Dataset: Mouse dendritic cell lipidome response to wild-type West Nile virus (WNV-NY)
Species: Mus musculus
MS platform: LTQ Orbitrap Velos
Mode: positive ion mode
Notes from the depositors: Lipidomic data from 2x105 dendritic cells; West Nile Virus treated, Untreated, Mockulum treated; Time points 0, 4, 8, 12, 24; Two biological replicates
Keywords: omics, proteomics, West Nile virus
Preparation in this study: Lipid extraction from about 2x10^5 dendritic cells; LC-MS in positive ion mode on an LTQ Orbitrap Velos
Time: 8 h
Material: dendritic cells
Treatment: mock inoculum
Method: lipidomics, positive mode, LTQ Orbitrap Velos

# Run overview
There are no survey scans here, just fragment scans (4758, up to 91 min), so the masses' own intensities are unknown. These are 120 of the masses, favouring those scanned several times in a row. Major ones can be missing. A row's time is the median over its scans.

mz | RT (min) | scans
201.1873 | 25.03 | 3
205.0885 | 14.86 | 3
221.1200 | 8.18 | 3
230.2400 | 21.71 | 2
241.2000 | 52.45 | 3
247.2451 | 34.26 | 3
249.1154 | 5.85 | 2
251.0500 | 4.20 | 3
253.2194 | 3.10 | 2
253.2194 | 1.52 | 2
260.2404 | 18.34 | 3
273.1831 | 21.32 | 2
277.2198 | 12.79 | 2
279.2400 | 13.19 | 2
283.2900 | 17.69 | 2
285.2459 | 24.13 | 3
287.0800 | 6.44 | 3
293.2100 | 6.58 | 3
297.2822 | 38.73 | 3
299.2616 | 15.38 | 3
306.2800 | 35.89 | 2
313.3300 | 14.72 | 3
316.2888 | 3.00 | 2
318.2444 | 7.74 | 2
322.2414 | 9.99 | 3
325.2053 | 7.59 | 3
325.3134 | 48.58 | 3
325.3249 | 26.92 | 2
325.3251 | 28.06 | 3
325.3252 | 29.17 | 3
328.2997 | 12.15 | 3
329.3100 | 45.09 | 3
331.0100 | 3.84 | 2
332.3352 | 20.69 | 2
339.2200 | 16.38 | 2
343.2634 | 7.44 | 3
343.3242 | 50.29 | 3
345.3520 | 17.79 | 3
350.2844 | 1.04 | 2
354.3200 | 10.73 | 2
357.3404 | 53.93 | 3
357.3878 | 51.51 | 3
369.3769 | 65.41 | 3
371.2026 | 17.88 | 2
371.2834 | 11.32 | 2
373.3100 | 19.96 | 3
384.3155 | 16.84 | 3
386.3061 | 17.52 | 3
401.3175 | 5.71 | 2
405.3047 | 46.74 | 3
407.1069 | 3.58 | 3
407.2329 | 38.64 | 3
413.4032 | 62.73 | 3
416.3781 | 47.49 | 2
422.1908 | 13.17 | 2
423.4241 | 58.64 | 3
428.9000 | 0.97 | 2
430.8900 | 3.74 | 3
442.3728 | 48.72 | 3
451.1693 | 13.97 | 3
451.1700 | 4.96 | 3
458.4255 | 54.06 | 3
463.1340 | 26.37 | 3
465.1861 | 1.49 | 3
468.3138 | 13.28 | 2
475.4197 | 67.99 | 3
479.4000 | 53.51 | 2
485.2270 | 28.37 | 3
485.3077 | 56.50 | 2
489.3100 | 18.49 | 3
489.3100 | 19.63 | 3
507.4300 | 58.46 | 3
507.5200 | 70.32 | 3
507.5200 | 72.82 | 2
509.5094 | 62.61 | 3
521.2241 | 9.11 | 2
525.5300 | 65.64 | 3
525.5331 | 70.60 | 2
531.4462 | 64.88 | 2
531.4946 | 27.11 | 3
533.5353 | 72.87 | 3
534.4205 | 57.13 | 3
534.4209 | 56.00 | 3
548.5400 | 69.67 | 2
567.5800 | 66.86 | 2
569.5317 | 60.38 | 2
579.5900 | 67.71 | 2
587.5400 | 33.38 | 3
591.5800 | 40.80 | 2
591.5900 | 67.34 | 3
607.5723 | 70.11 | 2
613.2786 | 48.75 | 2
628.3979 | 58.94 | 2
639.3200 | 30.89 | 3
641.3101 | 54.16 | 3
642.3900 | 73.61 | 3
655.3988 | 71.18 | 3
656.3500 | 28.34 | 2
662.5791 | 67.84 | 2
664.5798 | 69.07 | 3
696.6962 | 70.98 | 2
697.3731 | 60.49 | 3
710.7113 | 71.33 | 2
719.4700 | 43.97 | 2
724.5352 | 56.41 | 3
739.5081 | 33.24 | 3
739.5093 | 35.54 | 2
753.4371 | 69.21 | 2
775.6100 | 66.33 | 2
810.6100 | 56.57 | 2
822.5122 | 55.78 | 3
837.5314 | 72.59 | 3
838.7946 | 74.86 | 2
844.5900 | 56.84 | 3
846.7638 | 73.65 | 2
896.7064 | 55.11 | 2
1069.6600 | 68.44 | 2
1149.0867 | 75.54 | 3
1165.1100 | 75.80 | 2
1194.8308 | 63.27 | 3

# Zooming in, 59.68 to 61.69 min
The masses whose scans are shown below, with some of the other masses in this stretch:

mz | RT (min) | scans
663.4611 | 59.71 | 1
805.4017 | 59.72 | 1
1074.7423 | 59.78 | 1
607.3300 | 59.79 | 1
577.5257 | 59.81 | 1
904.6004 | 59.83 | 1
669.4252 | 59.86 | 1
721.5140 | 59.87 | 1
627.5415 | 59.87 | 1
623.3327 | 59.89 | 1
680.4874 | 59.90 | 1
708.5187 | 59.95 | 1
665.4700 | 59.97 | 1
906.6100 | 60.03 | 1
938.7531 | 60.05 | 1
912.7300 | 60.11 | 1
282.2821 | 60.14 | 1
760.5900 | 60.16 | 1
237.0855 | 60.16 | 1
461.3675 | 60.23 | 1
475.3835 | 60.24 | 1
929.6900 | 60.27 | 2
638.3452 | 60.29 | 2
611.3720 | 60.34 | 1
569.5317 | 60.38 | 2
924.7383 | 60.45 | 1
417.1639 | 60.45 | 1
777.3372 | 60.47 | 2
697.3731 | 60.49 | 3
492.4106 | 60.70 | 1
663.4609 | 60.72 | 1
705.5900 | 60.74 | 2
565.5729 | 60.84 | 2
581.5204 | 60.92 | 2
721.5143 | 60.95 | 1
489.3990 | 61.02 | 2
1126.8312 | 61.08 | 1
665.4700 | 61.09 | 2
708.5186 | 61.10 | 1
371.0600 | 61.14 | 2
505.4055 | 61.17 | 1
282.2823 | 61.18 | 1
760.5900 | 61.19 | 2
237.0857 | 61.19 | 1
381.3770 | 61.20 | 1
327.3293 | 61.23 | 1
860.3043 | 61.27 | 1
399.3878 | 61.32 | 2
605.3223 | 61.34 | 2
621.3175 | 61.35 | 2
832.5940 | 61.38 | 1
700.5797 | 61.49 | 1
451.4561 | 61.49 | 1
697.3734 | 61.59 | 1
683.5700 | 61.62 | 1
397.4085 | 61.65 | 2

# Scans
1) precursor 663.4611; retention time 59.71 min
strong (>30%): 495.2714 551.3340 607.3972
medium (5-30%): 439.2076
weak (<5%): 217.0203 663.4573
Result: [M+H]+ of C42H63O4P, probably Tris(2,4-di-tert-butylphenyl)phosphate, CC(C)(C)c1ccc(OP(=O)(Oc2ccc(C(C)(C)C)cc2C(C)(C)C)Oc2ccc(C(C)(C)C)cc2C(C)(C)C)c(C(C)(C)C)c1.
Structure candidates for C42H63O4P [M+H]+, most likely first: Tris(2,4-di-tert-butylphenyl)phosphate, CC(C)(C)c1ccc(OP(=O)(Oc2ccc(C(C)(C)C)cc2C(C)(C)C)Oc2ccc(C(C)(C)C)cc2C(C)(C)C)c(C(C)(C)C)c1 0.80; tris(3,5-ditert-butylphenyl) phosphate, CC(C)(C)c1cc(OP(=O)(Oc2cc(C(C)(C)C)cc(C(C)(C)C)c2)Oc2cc(C(C)(C)C)cc(C(C)(C)C)c2)cc(C(C)(C)C)c1 0.04; something else 0.16
Annotated peaks: 663.4573 C42H64O4P+ (precursor); 607.3972 C38H56O4P+ (loss of C4H8); 551.3340 C34H48O4P+; 495.2714 C30H40O4P+; 439.2076 C26H32O4P+

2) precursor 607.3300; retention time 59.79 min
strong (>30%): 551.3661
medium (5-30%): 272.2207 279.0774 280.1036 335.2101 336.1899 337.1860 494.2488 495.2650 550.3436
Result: Tentative composition C33H51O6P2+. What was isolated is the M+2 isotope of that ion.

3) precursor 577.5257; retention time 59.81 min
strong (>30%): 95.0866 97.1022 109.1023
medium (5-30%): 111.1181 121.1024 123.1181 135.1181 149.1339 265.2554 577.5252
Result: C37H69O4+; most likely C37H70O5 as [M+H-H2O]+. No structure assigned.
Annotated peaks: 577.5252 C37H69O4+ (precursor); 265.2554 C18H33O+; 149.1339 C11H17+; 135.1181 C10H15+; 123.1181 C9H15+; 121.1024 C9H13+; 111.1181 C8H15+; 109.1023 C8H13+; 97.1022 C7H13+; 95.0866 C7H11+

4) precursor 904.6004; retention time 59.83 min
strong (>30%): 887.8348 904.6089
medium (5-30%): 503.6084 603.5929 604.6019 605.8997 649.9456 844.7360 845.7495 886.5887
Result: Tentative composition C47H87NO13P+. This scan alone may not settle the call.

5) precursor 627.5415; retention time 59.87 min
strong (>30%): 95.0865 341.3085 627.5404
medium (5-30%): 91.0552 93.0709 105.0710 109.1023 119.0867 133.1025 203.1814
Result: Tentative composition C41H71O4+.
Annotated peaks: 627.5404 C41H71O4+ (precursor); 341.3085 C21H41O3+; 203.1814 C15H23+; 133.1025 C10H13+; 119.0867 C9H11+; 109.1023 C8H13+; 105.0710 C8H9+; 95.0865 C7H11+; 93.0709 C7H9+; 91.0552 C7H7+

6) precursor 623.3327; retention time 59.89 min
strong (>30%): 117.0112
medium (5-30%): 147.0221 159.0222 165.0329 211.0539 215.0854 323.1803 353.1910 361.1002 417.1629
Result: Candidate ion formulas, none certain: C33H53O7P2+ 0.16.

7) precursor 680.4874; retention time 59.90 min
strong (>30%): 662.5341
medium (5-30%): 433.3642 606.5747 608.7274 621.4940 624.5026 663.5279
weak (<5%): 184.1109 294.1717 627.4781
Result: Tentative composition C42H67NO4P+. This ion alone may not settle the call. Much of the strong signal is not assigned to this ion.

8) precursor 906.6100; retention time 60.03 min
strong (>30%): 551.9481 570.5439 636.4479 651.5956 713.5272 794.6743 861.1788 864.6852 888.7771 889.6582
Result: Tentative composition C47H87NO13P+. What was isolated is the M+2 isotope of that ion.

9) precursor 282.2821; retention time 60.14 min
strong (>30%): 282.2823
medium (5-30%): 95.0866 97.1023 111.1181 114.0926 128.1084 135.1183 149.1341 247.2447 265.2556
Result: Tentatively the lipid FA 18:1 amide (C18H35NO, [M+H]+).
Annotated peaks: 282.2823 C18H36NO+ (precursor); 265.2556 C18H33O+ (loss of NH3); 247.2447 C18H31+ (loss of H2O + NH3); 149.1341 C11H17+; 135.1183 C10H15+; 128.1084 C7H14NO+; 114.0926 C6H12NO+; 111.1181 C8H15+; 97.1023 C7H13+; 95.0866 C7H11+

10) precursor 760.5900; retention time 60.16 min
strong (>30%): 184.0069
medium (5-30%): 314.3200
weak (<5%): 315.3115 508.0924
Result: Ion formula C42H83NO8P+; adduct and structure open. This scan alone may not settle the call.

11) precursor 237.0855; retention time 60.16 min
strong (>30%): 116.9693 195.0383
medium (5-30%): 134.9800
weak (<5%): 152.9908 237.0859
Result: Likely calcium adduct ion: CaC8H21O3S+.

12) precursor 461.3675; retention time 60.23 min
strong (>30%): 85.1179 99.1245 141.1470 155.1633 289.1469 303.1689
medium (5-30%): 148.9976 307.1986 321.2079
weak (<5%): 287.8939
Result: Tentative composition C29H49O4+. This scan alone may not settle the call. Much of the strong signal is not assigned to this ion.

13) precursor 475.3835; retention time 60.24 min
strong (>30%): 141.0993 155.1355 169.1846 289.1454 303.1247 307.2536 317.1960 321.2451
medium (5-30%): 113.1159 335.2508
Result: Ion formula C30H51O4+; adduct and structure open. This scan alone may not settle the call. Much of the strong signal is not assigned to this ion.

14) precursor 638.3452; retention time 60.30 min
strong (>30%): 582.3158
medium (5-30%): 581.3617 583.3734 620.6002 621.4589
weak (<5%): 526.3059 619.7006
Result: Tentative composition C33H54NO7P2+. This ion alone may not settle the call.
Annotated peaks: 582.3158 C30H50NO6P2+ (loss of C3H4O)

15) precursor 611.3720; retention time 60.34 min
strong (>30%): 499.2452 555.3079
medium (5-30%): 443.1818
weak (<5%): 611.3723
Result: Tentative composition C40H52O3P+.
Structure candidates for C40H51O3P [M+H]+, most likely first: CC(C)(C)c1ccc(OP(Oc2ccc(-c3ccccc3)cc2)Oc2ccc(C(C)(C)C)cc2C(C)(C)C)c(C(C)(C)C)c1 (in silico) 0.10; something else 0.90
Annotated peaks: 611.3723 C40H52O3P+ (precursor); 555.3079 C36H44O3P+ (loss of C4H8); 499.2452 C32H36O3P+; 443.1818 C28H28O3P+

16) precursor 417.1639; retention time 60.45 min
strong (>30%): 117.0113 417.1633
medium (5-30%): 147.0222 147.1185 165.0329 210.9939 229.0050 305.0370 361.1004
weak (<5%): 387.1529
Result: Tentatively CC(C)(C)c1ccc(OP2OCC3(COP(O)OC3)CO2)c(C(C)(C)C)c1 or a related isomer (C19H30O6P2, [M+H]+).
Structure candidates for C19H30O6P2 [M+H]+, most likely first: CC(C)(C)c1ccc(OP2OCC3(COP(O)OC3)CO2)c(C(C)(C)C)c1 0.35; CC(C)(C)c1cccc(C(C)(C)C)c1OP1OCC2(COP(O)OC2)CO1 (in silico) 0.03; something else 0.62
Annotated peaks: 417.1633 C19H31O6P2+ (precursor); 387.1529 C18H29O5P2+ (loss of CH2O); 361.1004 C15H23O6P2+ (loss of C4H8); 305.0370 C11H15O6P2+; 210.9939 C5H9O5P2+; 147.1185 C11H15+; 147.0222 C5H8O3P+

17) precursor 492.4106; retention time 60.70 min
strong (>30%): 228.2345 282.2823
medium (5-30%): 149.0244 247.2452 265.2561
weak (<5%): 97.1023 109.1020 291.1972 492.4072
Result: Candidate ion formulas, none certain: C30H54NO4+ 0.45.

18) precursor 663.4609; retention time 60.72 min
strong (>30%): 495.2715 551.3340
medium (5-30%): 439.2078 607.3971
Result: [M+H]+ of C42H63O4P, probably Tris(2,4-di-tert-butylphenyl)phosphate, CC(C)(C)c1ccc(OP(=O)(Oc2ccc(C(C)(C)C)cc2C(C)(C)C)Oc2ccc(C(C)(C)C)cc2C(C)(C)C)c(C(C)(C)C)c1. Likely class: Organic phosphoric acids and derivatives.
Structure candidates for C42H63O4P [M+H]+, most likely first: Tris(2,4-di-tert-butylphenyl)phosphate, CC(C)(C)c1ccc(OP(=O)(Oc2ccc(C(C)(C)C)cc2C(C)(C)C)Oc2ccc(C(C)(C)C)cc2C(C)(C)C)c(C(C)(C)C)c1 0.80; tris(3,5-ditert-butylphenyl) phosphate, CC(C)(C)c1cc(OP(=O)(Oc2cc(C(C)(C)C)cc(C(C)(C)C)c2)Oc2cc(C(C)(C)C)cc(C(C)(C)C)c2)cc(C(C)(C)C)c1 0.04; something else 0.16
Annotated peaks: 607.3971 C38H56O4P+ (loss of C4H8); 551.3340 C34H48O4P+; 495.2715 C30H40O4P+; 439.2078 C26H32O4P+

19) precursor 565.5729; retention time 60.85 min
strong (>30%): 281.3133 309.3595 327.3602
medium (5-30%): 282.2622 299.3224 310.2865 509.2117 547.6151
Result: Ion formula C36H73N2O2+; adduct and structure open. This scan alone may not settle the call.

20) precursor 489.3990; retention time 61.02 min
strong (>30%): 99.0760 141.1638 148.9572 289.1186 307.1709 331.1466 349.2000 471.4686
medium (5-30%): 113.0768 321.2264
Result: Ion formula C31H53O4+; adduct and structure open. This scan alone may not settle the call. Much of the strong signal is not assigned to this ion.

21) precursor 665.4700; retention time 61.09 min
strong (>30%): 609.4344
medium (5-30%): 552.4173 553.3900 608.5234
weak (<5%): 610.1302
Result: Tentative composition C42H64O4P+. What was isolated is the M+2 isotope of that ion.

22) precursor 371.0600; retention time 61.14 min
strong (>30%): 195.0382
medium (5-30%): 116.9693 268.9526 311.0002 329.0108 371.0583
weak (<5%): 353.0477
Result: Candidate ion formulas, none certain: C10H15N2O13+ 0.33.

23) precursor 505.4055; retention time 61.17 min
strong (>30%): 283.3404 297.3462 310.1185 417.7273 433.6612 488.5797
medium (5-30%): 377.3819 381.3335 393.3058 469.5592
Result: Tentative composition C30H53N2O4+. This scan alone may not settle the call.

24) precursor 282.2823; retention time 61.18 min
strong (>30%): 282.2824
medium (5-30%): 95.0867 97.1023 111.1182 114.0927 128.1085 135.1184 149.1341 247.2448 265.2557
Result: Tentatively the lipid FA 18:1 amide (C18H35NO, [M+H]+).
Annotated peaks: 282.2824 C18H36NO+ (precursor); 265.2557 C18H33O+ (loss of NH3); 247.2448 C18H31+ (loss of H2O + NH3); 149.1341 C11H17+; 135.1184 C10H15+; 128.1085 C7H14NO+; 114.0927 C6H12NO+; 111.1182 C8H15+; 97.1023 C7H13+; 95.0867 C7H11+

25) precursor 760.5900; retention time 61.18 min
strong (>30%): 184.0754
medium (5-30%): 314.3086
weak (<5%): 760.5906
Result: C42H83NO8P+; most likely C42H82NO8P as [M+H]+. No structure assigned.
Annotated peaks: 760.5906 C42H83NO8P+ (precursor); 314.3086 C19H40NO2+; 184.0754 C5H15NO4P+

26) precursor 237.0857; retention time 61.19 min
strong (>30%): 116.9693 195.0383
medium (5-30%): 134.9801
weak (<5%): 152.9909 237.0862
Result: Likely calcium adduct ion: CaC8H21O3S+.

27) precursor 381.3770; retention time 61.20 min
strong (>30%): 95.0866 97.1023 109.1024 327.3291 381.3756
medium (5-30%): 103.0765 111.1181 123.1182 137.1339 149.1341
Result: Ion formula C25H49O2+; adduct and structure open. Likely class: Fatty Acyls.
Structure candidates for C25H50O3 [M+H-H2O]+, most likely first: 2-hydroxybutyl henicosanoate, CCCCCCCCCCCCCCCCCCCCC(=O)OCC(O)CC 0.09; something else 0.91
Annotated peaks: 381.3756 C25H49O2+ (precursor); 327.3291 C21H43O2+ (loss of C4H6); 149.1341 C11H17+; 137.1339 C10H17+; 123.1182 C9H15+; 111.1181 C8H15+; 109.1024 C8H13+; 103.0765 C5H11O2+; 97.1023 C7H13+; 95.0866 C7H11+

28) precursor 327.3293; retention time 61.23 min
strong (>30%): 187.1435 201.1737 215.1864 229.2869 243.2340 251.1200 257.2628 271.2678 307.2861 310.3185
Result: Ion formula C21H43O2+; adduct and structure open. This scan alone may not settle the call. Much of the strong signal is not assigned to this ion.

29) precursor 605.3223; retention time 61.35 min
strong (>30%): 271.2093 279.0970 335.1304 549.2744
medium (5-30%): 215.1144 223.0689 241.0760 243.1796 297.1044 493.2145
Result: Ion formula C33H51O6P2+; adduct and structure open. This scan alone may not settle the call.

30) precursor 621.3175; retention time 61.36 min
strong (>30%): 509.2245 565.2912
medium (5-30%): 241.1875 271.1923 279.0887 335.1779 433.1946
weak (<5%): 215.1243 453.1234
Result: C33H51O7P2+; most likely C33H50O7P2 as [M+H]+. No structure assigned. This scan alone may not settle the call.
Structure candidates for C33H50O7P2 [M+H]+, most likely first: CC(C)(C)c1ccc(OP2OCC3(CO2)COP(=O)(Oc2ccc(C(C)(C)C)cc2C(C)(C)C)OC3)c(C(C)(C)C)c1 0.29; CC(C)(C)c1ccc(OP2(=O)OCC3(CO2)COP(=O)(c2ccc(C(C)(C)C)cc2C(C)(C)C)OC3)c(C(C)(C)C)c1 (in silico) 0.03; something else 0.68
Annotated peaks: 565.2912 C30H47O6P2+ (loss of C3H4O); 509.2245 C26H39O6P2+; 453.1234 C21H27O7P2+; 433.1946 C20H35O6P2+; 271.1923 C15H27O4+

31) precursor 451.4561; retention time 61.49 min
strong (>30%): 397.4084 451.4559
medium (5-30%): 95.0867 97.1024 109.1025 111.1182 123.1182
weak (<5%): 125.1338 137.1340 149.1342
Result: Candidate ion formulas, none certain: C30H59O2+ 0.55. Under C30H59O2+: assigned product ions: 397.4084 C26H53O2+, 149.1342 C11H17+, 137.1340 C10H17+, 125.1338 C9H17+, 123.1182 C9H15+, 111.1182 C8H15+, 109.1025 C8H13+, 97.1024 C7H13+, 95.0867 C7H11+.

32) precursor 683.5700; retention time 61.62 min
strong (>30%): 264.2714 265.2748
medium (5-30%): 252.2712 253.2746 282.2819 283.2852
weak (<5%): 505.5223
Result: Tentatively the lipid HexCer 34:1;O2 (C40H77NO8, [M+H-H2O]+). What was isolated is the M+1 isotope of that ion.

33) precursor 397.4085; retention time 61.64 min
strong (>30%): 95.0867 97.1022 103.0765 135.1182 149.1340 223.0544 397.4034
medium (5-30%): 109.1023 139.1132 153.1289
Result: Small ions: 97.1022 C7H13+, 95.0867 C7H11+.

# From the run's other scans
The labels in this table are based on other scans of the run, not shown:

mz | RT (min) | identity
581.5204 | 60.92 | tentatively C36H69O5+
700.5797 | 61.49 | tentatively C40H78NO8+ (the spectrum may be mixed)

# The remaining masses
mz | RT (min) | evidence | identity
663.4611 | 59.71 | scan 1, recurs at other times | likely Tris(2,4-di-tert-butylphenyl)phosphate, C42H63O4P [M+H]+, usually a lab contaminant (perhaps background, or a peak's tail)
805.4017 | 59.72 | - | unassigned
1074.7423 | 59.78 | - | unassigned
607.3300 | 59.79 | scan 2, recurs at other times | perhaps an isotope peak of C33H51O6P2+ (perhaps background, or a peak's tail)
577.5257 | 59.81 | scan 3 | probably C37H70O5 [M+H-H2O]+
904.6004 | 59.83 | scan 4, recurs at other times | tentatively C47H87NO13P+ (perhaps background, or a peak's tail)
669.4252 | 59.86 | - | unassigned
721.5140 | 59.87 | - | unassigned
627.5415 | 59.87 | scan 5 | tentatively C41H71O4+
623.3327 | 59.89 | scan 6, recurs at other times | unassigned (perhaps background, or a peak's tail)
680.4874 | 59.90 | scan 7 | tentatively C42H67NO4P+ (the spectrum may be mixed)
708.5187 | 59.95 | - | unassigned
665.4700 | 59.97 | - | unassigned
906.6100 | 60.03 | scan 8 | perhaps an isotope peak of C47H87NO13P+
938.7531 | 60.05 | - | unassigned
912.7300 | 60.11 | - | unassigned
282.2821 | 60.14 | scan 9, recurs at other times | tentatively FA 18:1 amide, C18H35NO [M+H]+, usually a lab contaminant (perhaps background, or a peak's tail)
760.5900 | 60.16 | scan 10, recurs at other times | probably C42H83NO8P+ (perhaps background, or a peak's tail)
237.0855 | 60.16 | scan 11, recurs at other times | probably a calcium adduct ion (perhaps background, or a peak's tail)
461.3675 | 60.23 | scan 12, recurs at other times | tentatively C29H49O4+ (the spectrum may be mixed) (perhaps background, or a peak's tail)
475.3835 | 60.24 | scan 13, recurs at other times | probably C30H51O4+ (the spectrum may be mixed) (perhaps background, or a peak's tail)
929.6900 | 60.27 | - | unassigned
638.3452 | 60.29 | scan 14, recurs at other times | tentatively C33H54NO7P2+ (perhaps background, or a peak's tail)
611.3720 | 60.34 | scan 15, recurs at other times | tentatively C40H52O3P+ (perhaps background, or a peak's tail)
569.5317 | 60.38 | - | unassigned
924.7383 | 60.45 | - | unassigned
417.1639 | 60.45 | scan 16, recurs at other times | tentatively CC(C)(C)c1ccc(OP2OCC3(COP(O)OC3)CO2)c(C(C)(C)C)c1 or an isomer, C19H30O6P2 [M+H]+, usually a lab contaminant (perhaps background, or a peak's tail)
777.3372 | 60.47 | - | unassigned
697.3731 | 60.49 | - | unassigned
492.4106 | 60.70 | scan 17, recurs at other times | unassigned (perhaps background, or a peak's tail)
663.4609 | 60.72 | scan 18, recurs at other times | likely Tris(2,4-di-tert-butylphenyl)phosphate, C42H63O4P [M+H]+, usually a lab contaminant (perhaps background, or a peak's tail)
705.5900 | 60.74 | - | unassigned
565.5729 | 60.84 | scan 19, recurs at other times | probably C36H73N2O2+ (perhaps background, or a peak's tail)
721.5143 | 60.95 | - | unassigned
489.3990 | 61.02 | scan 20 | probably C31H53O4+ (the spectrum may be mixed)
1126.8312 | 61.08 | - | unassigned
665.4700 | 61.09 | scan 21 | perhaps an isotope peak of C42H64O4P+
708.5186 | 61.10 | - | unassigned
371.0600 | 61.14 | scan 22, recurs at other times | unassigned (perhaps background, or a peak's tail)
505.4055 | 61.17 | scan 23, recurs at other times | tentatively C30H53N2O4+ (perhaps background, or a peak's tail)
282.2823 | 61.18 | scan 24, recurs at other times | tentatively FA 18:1 amide, C18H35NO [M+H]+, usually a lab contaminant (perhaps background, or a peak's tail)
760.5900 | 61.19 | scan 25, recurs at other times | probably C42H82NO8P [M+H]+ (perhaps background, or a peak's tail)
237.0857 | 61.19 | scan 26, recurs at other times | probably a calcium adduct ion (perhaps background, or a peak's tail)
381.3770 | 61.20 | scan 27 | C25H49O2+
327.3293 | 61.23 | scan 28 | probably C21H43O2+ (the spectrum may be mixed)
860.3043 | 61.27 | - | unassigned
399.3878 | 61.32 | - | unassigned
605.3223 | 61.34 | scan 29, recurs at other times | probably C33H51O6P2+ (perhaps background, or a peak's tail)
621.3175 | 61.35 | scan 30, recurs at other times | probably C33H50O7P2 [M+H]+ (perhaps background, or a peak's tail)
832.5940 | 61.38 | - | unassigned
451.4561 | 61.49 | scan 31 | unassigned
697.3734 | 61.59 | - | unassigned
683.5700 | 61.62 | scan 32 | perhaps an isotope peak of C40H76NO7+
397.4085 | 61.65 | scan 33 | unassigned